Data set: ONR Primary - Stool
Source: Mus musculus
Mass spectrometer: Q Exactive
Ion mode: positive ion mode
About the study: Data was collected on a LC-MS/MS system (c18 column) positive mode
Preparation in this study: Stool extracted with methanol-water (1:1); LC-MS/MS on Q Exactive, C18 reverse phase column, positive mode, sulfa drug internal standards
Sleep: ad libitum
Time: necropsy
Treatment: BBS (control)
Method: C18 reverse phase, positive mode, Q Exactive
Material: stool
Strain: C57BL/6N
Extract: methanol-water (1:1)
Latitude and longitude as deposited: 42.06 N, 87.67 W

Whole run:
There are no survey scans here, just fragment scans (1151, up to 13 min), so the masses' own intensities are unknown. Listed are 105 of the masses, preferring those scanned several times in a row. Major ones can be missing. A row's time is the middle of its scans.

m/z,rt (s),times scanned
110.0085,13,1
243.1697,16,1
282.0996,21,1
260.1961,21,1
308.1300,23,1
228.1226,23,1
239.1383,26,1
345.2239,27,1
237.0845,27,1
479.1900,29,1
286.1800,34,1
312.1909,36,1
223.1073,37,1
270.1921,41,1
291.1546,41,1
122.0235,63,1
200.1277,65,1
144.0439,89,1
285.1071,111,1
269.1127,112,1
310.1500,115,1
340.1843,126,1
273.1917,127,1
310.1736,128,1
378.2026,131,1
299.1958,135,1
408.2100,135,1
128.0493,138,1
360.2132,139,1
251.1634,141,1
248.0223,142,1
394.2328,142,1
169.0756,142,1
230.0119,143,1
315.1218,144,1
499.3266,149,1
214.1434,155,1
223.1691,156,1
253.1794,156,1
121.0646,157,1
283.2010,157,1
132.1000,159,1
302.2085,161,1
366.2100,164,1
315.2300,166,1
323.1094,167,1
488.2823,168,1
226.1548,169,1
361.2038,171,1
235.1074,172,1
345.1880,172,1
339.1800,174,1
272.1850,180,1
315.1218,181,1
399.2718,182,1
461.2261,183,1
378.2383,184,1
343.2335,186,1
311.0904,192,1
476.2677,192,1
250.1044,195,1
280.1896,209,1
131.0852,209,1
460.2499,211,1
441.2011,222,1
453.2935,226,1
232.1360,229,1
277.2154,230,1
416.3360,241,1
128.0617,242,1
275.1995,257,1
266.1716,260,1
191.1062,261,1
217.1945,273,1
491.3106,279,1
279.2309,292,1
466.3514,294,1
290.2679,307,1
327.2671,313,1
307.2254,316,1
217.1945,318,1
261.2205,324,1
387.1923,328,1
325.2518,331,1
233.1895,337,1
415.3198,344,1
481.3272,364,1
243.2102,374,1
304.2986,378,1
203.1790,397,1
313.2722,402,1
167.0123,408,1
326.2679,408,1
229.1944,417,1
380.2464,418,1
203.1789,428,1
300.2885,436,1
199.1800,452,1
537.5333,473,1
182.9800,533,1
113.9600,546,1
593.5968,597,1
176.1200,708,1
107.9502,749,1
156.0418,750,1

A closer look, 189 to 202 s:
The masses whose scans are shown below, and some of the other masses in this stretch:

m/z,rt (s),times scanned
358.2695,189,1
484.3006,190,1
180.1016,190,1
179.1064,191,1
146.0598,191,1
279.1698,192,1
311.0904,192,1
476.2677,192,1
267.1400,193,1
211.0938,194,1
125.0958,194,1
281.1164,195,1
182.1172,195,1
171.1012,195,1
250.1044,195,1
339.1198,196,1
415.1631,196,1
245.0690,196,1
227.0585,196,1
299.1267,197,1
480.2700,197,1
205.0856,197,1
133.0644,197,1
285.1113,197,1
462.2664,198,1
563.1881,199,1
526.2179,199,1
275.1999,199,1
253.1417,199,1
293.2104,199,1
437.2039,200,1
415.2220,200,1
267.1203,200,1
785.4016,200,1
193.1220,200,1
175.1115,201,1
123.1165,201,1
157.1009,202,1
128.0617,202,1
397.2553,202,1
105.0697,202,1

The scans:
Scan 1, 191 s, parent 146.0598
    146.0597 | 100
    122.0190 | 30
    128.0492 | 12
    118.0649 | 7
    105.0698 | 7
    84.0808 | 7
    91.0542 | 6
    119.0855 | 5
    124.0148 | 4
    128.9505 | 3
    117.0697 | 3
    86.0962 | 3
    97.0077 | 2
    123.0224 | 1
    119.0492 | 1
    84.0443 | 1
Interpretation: The ion is C9H8NO+.

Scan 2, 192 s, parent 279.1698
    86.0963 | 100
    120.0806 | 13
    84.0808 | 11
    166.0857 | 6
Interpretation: [M+H]+ of C15H22N2O3; a weak lead is H-Ile-Phe, CCC(C)C(N)C(=O)NC(Cc1ccccc1)C(=O)O or something close to it.
Ranked candidates for C15H22N2O3 [M+H]+: H-Ile-Phe, CCC(C)C(N)C(=O)NC(Cc1ccccc1)C(=O)O (0.15); H-Leu-Phe-OH, CC(C)CC(N)C(=O)NC(Cc1ccccc1)C(=O)O (0.04); none of these (0.81)
Annotated peaks: m/z 84.0808 C5H10N+; m/z 86.0963 C5H12N+; m/z 120.0806 C8H10N+; m/z 166.0857 C9H12NO2+

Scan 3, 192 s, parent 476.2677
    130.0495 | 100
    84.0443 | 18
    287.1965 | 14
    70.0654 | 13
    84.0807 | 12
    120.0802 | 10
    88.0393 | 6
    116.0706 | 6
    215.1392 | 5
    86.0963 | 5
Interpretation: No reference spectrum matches. No confident formula. Small ions: 130.0495 C5H8NO3+, 120.0802 C8H10N+, 116.0706 C5H10NO2+, 88.0393 C3H6NO2+, 84.0807 C5H10N+, 84.0443 C4H6NO+, 70.0654 C4H8N+. Possible markers: 84.0443 (glutamate or glutamine fragment).

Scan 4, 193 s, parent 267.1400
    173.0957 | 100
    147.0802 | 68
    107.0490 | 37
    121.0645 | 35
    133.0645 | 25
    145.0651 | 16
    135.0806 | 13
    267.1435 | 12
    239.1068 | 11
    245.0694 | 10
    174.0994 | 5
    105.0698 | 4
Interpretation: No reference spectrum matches. Tentative formulas, best first: C15H23O2S+, score 0.66. Under C15H23O2S+: fragments: 173.0957 C12H13O+, 147.0802 C10H11O+, 145.0651 C10H9O+, 135.0806 C9H11O+, 133.0645 C9H9O+, 121.0645 C8H9O+, 107.0490 C7H7O+, 105.0698 C8H9+.

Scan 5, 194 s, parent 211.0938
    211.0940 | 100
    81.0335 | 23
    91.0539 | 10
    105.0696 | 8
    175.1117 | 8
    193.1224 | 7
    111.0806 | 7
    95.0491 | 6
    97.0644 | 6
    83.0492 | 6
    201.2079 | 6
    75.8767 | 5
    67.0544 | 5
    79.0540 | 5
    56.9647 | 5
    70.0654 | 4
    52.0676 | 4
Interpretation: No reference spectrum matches. No confident formula. Small ions: 111.0806 C7H11O+, 97.0644 C6H9O+, 83.0492 C5H7O+, 67.0544 C5H7+.

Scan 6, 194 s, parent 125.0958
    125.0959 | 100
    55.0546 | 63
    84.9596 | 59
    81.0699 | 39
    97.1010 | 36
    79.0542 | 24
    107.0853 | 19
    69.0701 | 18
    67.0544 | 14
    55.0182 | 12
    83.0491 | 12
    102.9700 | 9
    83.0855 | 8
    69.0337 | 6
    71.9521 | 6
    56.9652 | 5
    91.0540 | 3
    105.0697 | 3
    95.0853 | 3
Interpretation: C8H13O+; most likely C8H12O as [M+H]+. No structure assigned.
Annotated peaks: m/z 55.0182 C3H3O+ (loss of C5H10); m/z 55.0546 C4H7+ (loss of C4H6O); m/z 67.0544 C5H7+ (loss of C3H6O); m/z 69.0337 C4H5O+ (loss of C4H8); m/z 69.0701 C5H9+ (loss of C3H4O); m/z 79.0542 C6H7+ (loss of C2H6O); m/z 81.0699 C6H9+ (loss of C2H4O); m/z 83.0491 C5H7O+ (loss of C3H6); m/z 83.0855 C6H11+ (loss of C2H2O); m/z 91.0540 C7H7+; m/z 95.0853 C7H11+ (loss of CH2O); m/z 97.1010 C7H13+ (loss of CO); m/z 107.0853 C8H11+ (loss of H2O); m/z 125.0959 C8H13O+ (precursor)

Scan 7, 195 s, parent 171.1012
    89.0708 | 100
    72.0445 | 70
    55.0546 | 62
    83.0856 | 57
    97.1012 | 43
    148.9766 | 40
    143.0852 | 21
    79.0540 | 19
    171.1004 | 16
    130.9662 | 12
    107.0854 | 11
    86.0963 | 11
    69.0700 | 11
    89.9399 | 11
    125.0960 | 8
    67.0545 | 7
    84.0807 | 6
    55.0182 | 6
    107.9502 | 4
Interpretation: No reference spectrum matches. No confident formula. Precursor loses CH2O2 + H2O to 107.0854, C2H2O3 to 97.1012. Small ions: 125.0960 C8H13O+, 107.0854 C8H11+, 97.1012 C7H13+, 83.0856 C6H11+, 79.0540 C6H7+, 69.0700 C5H9+, 67.0545 C5H7+, 55.0546 C4H7+, 55.0182 C3H3O+.

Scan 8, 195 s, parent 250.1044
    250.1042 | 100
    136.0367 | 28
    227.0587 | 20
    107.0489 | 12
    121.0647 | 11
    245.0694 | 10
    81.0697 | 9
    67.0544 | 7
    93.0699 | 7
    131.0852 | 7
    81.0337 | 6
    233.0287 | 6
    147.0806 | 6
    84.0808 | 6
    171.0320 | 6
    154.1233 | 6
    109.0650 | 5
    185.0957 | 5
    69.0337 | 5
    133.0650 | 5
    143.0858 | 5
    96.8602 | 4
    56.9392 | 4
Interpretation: Tentative composition C11H17NNaO4+. This scan alone may not settle the call.
Annotated peaks: m/z 67.0544 C5H7+; m/z 69.0337 C4H5O+; m/z 81.0337 C5H5O+; m/z 81.0697 C6H9+; m/z 84.0808 C5H10N+; m/z 93.0699 C7H9+; m/z 107.0489 C7H7O+; m/z 109.0650 C7H9O+; m/z 121.0647 C8H9O+; m/z 131.0852 C10H11+; m/z 133.0650 C9H9O+; m/z 136.0367 C5H7NNaO2+; m/z 147.0806 C10H11O+; m/z 154.1233 C9H16NO+ (loss of C2HNaO3); m/z 250.1042 C11H17NNaO4+ (precursor)

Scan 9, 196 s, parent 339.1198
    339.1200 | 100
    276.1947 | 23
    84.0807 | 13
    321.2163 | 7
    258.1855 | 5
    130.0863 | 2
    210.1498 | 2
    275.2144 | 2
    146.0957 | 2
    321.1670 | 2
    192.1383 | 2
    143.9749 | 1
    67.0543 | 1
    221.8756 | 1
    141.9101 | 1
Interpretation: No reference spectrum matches. No confident formula. Small ions: 146.0957 C10H12N+, 130.0863 C6H12NO2+, 84.0807 C5H10N+, 67.0543 C5H7+. Possible markers: 84.0807 (lysine or pipecolate immonium).

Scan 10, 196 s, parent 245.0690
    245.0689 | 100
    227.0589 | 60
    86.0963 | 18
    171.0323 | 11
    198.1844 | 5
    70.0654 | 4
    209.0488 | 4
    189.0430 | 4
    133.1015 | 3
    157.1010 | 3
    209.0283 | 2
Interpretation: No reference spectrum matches. No confident formula. Precursor loses H2O to 227.0589. Small ions: 86.0963 C5H12N+, 70.0654 C4H8N+. Possible markers: 86.0963 (leucine or isoleucine immonium).

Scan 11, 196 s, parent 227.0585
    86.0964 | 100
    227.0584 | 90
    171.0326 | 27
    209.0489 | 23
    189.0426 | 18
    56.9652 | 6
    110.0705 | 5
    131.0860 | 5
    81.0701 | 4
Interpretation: Likely metal adduct ion. This scan alone may not settle the call.

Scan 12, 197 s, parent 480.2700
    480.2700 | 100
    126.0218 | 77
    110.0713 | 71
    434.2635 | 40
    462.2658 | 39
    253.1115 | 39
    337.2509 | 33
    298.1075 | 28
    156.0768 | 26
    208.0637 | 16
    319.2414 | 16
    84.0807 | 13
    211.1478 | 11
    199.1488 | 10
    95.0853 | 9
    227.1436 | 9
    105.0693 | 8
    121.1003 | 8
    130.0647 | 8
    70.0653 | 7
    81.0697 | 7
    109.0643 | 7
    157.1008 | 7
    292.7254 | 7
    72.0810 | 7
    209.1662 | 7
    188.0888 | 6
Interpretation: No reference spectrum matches. No confident formula. Small ions: 157.1008 C12H13+, 130.0647 C9H8N+, 121.1003 C9H13+, 110.0713 C5H8N3+, 109.0643 C7H9O+, 105.0693 C8H9+, 95.0853 C7H11+, 84.0807 C5H10N+, 81.0697 C6H9+, 72.0810 C4H10N+, 70.0653 C4H8N+. Possible markers: 110.0713 (histidine immonium), 84.0807 (lysine or pipecolate immonium).

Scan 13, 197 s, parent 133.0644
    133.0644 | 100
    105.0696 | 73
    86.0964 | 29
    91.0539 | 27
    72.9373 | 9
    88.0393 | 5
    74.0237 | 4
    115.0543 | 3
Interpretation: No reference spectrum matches. No confident formula. Precursor loses CO to 105.0696, C2H2O to 91.0539. Small ions: 105.0696 C8H9+, 91.0539 C7H7+, 86.0964 C5H12N+. Possible markers: 91.0539 (benzyl or tropylium), 86.0964 (leucine or isoleucine immonium).

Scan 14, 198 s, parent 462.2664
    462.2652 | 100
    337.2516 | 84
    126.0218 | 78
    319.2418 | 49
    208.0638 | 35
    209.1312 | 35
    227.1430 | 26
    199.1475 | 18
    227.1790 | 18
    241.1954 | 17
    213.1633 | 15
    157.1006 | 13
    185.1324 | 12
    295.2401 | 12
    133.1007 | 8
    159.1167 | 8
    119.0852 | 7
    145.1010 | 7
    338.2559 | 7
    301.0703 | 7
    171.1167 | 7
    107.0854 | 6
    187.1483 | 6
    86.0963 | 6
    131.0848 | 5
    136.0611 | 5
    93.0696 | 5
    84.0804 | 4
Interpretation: Tentative composition C26H40NO4S+.
Annotated peaks: m/z 84.0804 C5H10N+; m/z 86.0963 C5H12N+; m/z 93.0696 C7H9+; m/z 107.0854 C8H11+; m/z 119.0852 C9H11+; m/z 126.0218 C2H8NO3S+; m/z 131.0848 C10H11+; m/z 133.1007 C10H13+; m/z 136.0611 C4H10NO4+; m/z 145.1010 C11H13+; m/z 157.1006 C12H13+; m/z 159.1167 C12H15+; m/z 171.1167 C13H15+; m/z 185.1324 C14H17+; m/z 187.1483 C14H19+; m/z 199.1475 C15H19+; m/z 208.0638 C7H14NO4S+; m/z 209.1312 C16H17+; m/z 213.1633 C16H21+; m/z 227.1430 C16H19O+; m/z 227.1790 C17H23+; m/z 241.1954 C18H25+; m/z 319.2418 C24H31+; m/z 337.2516 C24H33O+; m/z 462.2652 C26H40NO4S+ (precursor)

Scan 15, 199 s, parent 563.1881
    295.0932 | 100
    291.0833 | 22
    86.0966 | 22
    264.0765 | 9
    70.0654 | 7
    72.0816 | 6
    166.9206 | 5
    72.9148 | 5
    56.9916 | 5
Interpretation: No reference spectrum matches. No confident formula. Small ions: 86.0966 C5H12N+, 70.0654 C4H8N+. Possible markers: 86.0966 (leucine or isoleucine immonium).

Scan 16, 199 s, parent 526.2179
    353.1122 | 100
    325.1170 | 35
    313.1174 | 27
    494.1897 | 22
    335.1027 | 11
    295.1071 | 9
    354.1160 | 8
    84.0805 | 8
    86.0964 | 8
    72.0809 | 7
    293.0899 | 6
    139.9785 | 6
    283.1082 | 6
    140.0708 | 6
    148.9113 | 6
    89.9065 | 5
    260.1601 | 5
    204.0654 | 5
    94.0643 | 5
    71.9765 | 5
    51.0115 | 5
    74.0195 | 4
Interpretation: Tentative composition C27H32N3O8+.
Annotated peaks: m/z 72.0809 C4H10N+; m/z 84.0805 C5H10N+; m/z 86.0964 C5H12N+; m/z 94.0643 C6H8N+; m/z 140.0708 C7H10NO2+; m/z 204.0654 C11H10NO3+; m/z 260.1601 C11H22N3O4+; m/z 283.1082 C16H15N2O3+; m/z 295.1071 C17H15N2O3+; m/z 313.1174 C17H17N2O4+; m/z 325.1170 C18H17N2O4+; m/z 335.1027 C19H15N2O4+; m/z 353.1122 C19H17N2O5+; m/z 494.1897 C26H28N3O7+ (loss of CH4O)

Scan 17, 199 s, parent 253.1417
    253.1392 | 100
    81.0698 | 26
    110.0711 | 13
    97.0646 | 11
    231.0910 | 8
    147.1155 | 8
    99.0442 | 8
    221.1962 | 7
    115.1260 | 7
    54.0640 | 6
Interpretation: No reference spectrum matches. No confident formula. Small ions: 110.0711 C5H8N3+, 99.0442 C5H7O2+, 97.0646 C6H9O+, 81.0698 C6H9+. Possible markers: 110.0711 (histidine immonium).

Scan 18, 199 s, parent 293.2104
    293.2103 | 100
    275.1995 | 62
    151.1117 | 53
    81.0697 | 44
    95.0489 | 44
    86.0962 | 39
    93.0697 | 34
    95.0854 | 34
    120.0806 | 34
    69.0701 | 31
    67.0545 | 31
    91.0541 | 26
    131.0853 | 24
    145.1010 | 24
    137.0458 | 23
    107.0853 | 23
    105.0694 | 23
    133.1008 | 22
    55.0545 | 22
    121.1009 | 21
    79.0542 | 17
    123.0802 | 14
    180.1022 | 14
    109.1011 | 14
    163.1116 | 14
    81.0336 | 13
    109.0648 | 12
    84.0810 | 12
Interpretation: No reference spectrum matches. No confident formula. Precursor loses H2O to 275.1995. Small ions: 163.1116 C11H15O+, 151.1117 C10H15O+, 145.1010 C11H13+, 133.1008 C10H13+, 131.0853 C10H11+, 123.0802 C8H11O+, 121.1009 C9H13+, 109.1011 C8H13+, 109.0648 C7H9O+, 107.0853 C8H11+, 105.0694 C8H9+, 95.0854 C7H11+, 95.0489 C6H7O+, 93.0697 C7H9+, 91.0541 C7H7+, 86.0962 C5H12N+, 84.0810 C5H10N+, 81.0697 C6H9+, 81.0336 C5H5O+, 79.0542 C6H7+, 69.0701 C5H9+, 67.0545 C5H7+, 55.0545 C4H7+. Possible markers: 91.0541 (benzyl or tropylium), 86.0962 (leucine or isoleucine immonium), 84.0810 (lysine or pipecolate immonium).

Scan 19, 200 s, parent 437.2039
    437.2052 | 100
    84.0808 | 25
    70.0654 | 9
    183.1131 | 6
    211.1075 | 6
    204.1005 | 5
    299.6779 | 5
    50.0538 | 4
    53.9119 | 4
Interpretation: Tentative composition C23H30N2NaO5+.
Ranked candidates for C23H30N2O5 [M+Na]+: COc1cc(C(=O)NC(COc2ccccc2)CN2CCCC2)cc(OC)c1OC (0.33); none of these (0.67)
Annotated peaks: m/z 70.0654 C4H8N+; m/z 84.0808 C5H10N+; m/z 204.1005 C12H14NO2+; m/z 211.1075 C10H15N2O3+; m/z 437.2052 C23H30N2NaO5+ (precursor)

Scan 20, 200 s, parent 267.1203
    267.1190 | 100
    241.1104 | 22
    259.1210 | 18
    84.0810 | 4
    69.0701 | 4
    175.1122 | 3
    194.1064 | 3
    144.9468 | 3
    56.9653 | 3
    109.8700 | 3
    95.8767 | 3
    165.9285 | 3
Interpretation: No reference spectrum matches. No confident formula. Small ions: 84.0810 C5H10N+, 69.0701 C5H9+. Possible markers: 84.0810 (lysine or pipecolate immonium).

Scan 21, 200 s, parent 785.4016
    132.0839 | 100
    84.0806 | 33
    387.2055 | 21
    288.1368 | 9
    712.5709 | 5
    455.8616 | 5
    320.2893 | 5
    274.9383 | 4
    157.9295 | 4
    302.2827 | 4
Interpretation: C38H57N8O8S+; most likely C38H56N8O8S as [M+H]+. No structure assigned.
Ranked candidates for C38H56N8O8S [M+H]+: CSCCC(C(=O)NC(CCC(N)=O)C(=O)NC(C(=O)NC(Cc1c[nH]c2ccccc12)C(=O)N1CCCC1C(=O)N1CCCC1C(=O)O)C(C)C)N(C)C (in silico) (0.10); none of these (0.90)
Annotated peaks: m/z 84.0806 C5H10N+; m/z 132.0839 C6H14NS+; m/z 302.2827 C21H36N+; m/z 320.2893 C16H38N3O3+

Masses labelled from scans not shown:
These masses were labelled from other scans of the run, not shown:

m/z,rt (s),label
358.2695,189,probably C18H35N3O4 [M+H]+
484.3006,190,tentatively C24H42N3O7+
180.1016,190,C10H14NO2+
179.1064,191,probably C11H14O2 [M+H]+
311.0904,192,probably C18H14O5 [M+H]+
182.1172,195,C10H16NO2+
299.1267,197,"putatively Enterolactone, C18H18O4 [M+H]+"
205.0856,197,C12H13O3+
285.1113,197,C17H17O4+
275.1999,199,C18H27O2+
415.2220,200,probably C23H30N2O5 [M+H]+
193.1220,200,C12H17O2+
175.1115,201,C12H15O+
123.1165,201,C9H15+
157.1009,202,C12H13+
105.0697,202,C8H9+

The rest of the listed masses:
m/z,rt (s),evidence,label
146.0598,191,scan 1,probably C9H8NO+
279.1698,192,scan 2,"tentatively H-Ile-Phe or an isomer, C15H22N2O3 [M+H]+"
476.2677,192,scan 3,unknown
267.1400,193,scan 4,unknown
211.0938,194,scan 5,unknown
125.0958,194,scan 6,probably C8H12O [M+H]+
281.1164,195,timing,probably [M+H-H2O]+ of the molecule that gives 299.1267 (putatively Enterolactone)
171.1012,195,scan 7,unknown
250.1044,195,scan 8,tentatively C11H17NNaO4+
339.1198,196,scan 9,unknown
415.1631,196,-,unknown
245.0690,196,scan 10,unknown
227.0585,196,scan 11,probably a metal adduct ion
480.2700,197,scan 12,unknown
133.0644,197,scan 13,unknown
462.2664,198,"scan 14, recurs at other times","tentatively C26H40NO4S+ (perhaps background, or a peak's tail)"
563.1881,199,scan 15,unknown
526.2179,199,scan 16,tentatively C27H32N3O8+
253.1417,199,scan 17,unknown
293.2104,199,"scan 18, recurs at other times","unknown (perhaps background, or a peak's tail)"
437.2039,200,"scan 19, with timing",probably [M+Na]+ of the molecule that gives 415.2220 (C23H30N2O5)
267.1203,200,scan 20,unknown
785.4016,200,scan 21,probably C38H56N8O8S [M+H]+
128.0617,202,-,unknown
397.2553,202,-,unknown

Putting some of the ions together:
- At 197 s, 2 masses probably come from one molecule, putatively Enterolactone (C18H18O4): 299.1267 [M+H]+ and 281.1164 [M+H-H2O]+.
- At 200 s, 2 masses probably come from one molecule, C23H30N2O5: 415.2220 [M+H]+ and 437.2039 [M+Na]+.